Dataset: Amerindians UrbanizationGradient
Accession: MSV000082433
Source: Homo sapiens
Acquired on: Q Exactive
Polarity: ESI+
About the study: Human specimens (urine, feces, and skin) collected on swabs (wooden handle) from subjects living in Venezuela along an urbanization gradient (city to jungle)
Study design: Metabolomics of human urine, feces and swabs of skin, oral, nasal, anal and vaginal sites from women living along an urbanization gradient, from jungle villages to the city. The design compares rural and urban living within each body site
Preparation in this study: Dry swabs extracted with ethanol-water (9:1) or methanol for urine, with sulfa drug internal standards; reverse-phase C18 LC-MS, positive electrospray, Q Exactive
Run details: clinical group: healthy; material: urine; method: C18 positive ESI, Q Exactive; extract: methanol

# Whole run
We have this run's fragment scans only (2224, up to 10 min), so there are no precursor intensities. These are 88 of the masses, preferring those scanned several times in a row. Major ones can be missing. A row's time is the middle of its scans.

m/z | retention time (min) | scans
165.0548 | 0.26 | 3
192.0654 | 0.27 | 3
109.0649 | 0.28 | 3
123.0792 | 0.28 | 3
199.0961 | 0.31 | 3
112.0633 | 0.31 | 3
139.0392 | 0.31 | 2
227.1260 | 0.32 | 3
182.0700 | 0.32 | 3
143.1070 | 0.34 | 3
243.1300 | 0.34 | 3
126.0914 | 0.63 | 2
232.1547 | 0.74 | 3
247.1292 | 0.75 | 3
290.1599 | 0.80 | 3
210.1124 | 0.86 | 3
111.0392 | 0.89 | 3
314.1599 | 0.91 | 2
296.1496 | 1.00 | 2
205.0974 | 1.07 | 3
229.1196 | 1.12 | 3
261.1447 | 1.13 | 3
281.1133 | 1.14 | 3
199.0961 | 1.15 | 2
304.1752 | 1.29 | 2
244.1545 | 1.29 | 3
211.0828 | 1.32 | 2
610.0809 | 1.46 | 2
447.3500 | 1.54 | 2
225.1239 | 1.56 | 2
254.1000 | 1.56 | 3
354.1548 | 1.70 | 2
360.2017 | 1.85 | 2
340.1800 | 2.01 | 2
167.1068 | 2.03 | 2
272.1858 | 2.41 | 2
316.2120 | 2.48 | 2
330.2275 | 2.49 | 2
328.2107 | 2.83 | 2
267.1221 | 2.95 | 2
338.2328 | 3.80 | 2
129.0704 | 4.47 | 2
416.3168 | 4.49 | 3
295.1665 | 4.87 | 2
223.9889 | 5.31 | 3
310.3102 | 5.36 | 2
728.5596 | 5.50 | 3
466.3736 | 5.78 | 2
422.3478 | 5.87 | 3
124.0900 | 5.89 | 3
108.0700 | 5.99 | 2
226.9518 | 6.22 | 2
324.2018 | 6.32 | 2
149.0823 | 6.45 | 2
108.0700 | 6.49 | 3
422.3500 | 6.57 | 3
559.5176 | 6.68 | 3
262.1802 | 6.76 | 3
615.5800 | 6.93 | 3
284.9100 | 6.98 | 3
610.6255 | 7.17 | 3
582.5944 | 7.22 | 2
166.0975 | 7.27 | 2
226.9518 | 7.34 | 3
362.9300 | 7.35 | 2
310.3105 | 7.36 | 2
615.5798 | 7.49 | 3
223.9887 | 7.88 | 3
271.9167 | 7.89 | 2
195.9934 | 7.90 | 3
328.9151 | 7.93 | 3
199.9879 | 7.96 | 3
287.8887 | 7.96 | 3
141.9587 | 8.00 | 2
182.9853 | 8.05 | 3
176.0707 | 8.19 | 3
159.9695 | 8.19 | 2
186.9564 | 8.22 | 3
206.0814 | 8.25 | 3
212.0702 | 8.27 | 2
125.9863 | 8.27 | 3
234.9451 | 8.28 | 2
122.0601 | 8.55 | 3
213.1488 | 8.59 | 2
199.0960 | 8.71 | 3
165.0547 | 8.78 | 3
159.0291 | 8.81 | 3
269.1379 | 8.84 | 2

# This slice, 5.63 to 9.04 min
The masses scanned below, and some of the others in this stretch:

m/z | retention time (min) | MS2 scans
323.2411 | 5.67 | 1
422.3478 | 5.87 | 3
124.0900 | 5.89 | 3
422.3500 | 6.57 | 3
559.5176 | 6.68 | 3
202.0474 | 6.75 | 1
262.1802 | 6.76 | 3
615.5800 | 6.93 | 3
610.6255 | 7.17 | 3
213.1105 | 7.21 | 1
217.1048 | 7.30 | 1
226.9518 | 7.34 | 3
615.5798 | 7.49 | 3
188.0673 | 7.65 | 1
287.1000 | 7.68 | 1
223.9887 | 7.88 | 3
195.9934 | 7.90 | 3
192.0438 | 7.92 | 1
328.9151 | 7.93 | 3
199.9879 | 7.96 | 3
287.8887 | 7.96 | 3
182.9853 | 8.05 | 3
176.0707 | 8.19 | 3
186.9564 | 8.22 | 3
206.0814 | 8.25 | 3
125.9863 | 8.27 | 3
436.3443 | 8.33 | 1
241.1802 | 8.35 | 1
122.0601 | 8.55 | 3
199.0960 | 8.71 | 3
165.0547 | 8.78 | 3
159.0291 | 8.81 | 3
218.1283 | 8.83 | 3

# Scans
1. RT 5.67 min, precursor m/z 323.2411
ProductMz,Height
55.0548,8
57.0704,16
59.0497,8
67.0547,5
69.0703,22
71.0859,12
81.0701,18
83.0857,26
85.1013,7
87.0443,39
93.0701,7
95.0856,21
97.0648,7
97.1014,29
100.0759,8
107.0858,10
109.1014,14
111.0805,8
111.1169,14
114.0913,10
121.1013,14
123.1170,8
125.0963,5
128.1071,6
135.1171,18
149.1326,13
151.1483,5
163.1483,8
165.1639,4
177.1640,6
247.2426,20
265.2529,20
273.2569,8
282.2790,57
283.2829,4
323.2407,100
Low-mass fragments fit 97.1014 C7H13+, 95.0856 C7H11+, 87.0443 C4H7O2+, 83.0857 C6H11+, 69.0703 C5H9+.

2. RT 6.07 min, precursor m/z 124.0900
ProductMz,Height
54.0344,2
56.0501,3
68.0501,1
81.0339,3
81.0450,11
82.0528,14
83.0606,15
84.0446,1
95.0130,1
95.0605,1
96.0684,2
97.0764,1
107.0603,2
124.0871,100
Low-mass fragments fit 81.0339 C5H5O+.

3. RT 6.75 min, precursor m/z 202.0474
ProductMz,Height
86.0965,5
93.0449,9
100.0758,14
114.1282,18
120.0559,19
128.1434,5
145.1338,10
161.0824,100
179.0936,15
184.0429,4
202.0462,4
Tentative composition C9H9NNaO3+. Some main peaks are unassigned, so the spectrum may be mixed.

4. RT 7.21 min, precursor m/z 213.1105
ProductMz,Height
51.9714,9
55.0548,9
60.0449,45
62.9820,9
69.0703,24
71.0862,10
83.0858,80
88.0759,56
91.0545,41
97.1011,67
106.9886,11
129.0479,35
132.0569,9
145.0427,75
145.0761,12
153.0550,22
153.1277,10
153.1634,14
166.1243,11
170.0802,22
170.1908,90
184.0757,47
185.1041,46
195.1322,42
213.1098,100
Low-mass fragments fit 97.1011 C7H13+, 91.0545 C7H7+, 88.0759 C4H10NO+, 83.0858 C6H11+, 60.0449 C2H6NO+. Possible markers: 91.0545 (benzyl or tropylium).

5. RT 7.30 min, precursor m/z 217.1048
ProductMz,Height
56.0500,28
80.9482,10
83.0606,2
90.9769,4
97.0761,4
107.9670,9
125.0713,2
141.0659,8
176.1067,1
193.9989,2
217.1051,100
Likely inorganic or metal-containing ion. This scan alone may not settle the call. Estimated probability 0.78.

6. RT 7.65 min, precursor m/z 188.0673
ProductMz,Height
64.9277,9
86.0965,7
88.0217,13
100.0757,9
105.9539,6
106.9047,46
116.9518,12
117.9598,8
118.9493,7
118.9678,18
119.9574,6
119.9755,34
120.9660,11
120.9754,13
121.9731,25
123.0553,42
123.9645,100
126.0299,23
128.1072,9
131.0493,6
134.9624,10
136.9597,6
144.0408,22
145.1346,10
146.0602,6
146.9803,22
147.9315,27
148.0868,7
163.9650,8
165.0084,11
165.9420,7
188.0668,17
Tentative composition C6H10N3O4+. Some main peaks are unassigned, so the spectrum may be mixed.

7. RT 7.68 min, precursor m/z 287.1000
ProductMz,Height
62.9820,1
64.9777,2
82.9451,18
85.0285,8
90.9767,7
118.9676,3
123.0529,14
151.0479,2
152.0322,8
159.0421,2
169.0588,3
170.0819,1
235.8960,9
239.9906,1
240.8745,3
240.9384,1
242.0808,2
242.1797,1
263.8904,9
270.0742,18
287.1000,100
Mass differences fit NH3 to 270.0742. [M+Na]+ of C13H16N2O4, probably Phenylacetylglutamine, NC(=O)CCC(NC(=O)Cc1ccccc1)C(=O)O. This scan alone may not settle the call. Estimated probability 0.85.
Candidates for C13H16N2O4 [M+Na]+, with the chance of each: Phenylacetylglutamine, NC(=O)CCC(NC(=O)Cc1ccccc1)C(=O)O (0.85); none of these (0.15)

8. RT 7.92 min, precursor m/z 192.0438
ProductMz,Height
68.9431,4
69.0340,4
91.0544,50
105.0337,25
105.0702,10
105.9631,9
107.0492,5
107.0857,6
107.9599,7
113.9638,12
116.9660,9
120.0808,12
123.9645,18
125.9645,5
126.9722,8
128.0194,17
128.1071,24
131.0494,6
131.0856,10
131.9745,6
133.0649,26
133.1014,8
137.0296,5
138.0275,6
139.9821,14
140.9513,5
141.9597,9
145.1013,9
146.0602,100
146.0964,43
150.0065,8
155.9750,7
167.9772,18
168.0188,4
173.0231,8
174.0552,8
Unknown.

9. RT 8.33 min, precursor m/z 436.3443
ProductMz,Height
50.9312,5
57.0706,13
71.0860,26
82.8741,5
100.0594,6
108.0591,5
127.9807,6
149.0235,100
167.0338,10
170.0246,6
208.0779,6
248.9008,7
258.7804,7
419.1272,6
Assigned product ions: 149.0235 C8H5O3+, 71.0860 C5H11+, 57.0706 C4H9+. Ion C26H46NO4+, likely [M+NH4]+ of C26H42O4; structure open. Estimated probability 0.89. Likely class: Benzene and substituted derivatives.
Candidates for C26H42O4 [M+NH4]+, with the chance of each: Dinonyl phthalate, CCCCCCCCCOC(=O)c1ccccc1C(=O)OCCCCCCCCC (0.11); Octyl decyl phthalate, CCCCCCCCCCOC(=O)c1ccccc1C(=O)OCCCCCCCC (0.05); 1-O-heptyl 2-O-undecyl benzene-1,2-dicarboxylate, CCCCCCCCCCCOC(=O)c1ccccc1C(=O)OCCCCCCC (0.04); bis(2-ethylheptyl) benzene-1,2-dicarboxylate, CCCCCC(CC)COC(=O)c1ccccc1C(=O)OCC(CC)CCCCC (0.03); none of these (0.77)

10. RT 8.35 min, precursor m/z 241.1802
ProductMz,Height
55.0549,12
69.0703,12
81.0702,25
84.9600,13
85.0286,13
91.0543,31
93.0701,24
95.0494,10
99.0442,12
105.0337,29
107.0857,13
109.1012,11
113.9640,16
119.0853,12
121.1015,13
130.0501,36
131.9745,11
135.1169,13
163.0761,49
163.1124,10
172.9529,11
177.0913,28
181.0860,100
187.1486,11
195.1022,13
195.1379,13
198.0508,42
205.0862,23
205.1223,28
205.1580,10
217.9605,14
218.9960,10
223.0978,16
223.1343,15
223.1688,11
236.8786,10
Mass differences fit H2O to 223.1688, C2H6O to 195.1379, 3 H2O to 187.1486. Tentative composition C14H25O3+. Some main peaks are unassigned, so the spectrum may be mixed.

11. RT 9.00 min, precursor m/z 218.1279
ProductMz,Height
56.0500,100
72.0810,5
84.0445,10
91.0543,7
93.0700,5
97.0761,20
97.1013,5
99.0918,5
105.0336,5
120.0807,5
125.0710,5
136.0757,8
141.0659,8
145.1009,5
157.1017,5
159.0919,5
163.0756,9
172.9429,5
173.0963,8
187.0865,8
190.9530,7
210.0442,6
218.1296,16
Tentatively Noramidopyrine, CNc1c(C)n(C)n(-c2ccccc2)c1=O (C12H15N3O, [M+H]+). Estimated probability 0.58.
Candidates for C12H15N3O [M+H]+, with the chance of each: Noramidopyrine, CNc1c(C)n(C)n(-c2ccccc2)c1=O (0.58); none of these (0.42)

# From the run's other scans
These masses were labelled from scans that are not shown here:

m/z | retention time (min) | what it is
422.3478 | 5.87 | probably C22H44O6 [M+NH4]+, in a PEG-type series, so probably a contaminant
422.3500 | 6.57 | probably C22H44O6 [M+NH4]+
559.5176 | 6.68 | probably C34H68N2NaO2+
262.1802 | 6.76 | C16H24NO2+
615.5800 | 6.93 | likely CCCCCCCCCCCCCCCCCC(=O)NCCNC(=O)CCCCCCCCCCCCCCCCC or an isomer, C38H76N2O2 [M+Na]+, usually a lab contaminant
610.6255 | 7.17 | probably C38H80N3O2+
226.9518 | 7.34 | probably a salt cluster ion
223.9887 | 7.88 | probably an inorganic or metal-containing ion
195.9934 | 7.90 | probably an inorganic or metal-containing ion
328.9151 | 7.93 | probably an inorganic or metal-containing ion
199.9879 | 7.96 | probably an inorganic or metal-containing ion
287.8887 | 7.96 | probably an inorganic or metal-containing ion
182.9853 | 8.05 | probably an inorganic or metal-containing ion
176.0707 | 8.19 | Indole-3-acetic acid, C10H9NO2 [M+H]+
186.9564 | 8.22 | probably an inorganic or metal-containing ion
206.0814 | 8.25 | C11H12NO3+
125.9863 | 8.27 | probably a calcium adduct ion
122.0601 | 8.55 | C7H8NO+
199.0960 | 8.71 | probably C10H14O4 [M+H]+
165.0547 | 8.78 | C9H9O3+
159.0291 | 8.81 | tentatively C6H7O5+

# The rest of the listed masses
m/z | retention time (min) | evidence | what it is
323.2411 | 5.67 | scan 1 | not assigned
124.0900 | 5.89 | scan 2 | not assigned
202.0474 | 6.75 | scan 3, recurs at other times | tentatively C9H9NNaO3+ (the spectrum may be mixed) (perhaps background, or a peak's tail)
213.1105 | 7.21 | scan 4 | not assigned
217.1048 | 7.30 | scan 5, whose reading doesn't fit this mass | not assigned
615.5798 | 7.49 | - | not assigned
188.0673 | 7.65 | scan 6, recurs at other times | tentatively C6H10N3O4+ (the spectrum may be mixed) (perhaps background, or a peak's tail)
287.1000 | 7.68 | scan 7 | likely Phenylacetylglutamine, C13H16N2O4 [M+Na]+
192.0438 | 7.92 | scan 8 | not assigned
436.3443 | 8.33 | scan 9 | probably C26H42O4 [M+NH4]+
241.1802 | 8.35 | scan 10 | tentatively C14H25O3+ (the spectrum may be mixed)
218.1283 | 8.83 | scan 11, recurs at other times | tentatively Noramidopyrine, C12H15N3O [M+H]+ (perhaps background, or a peak's tail)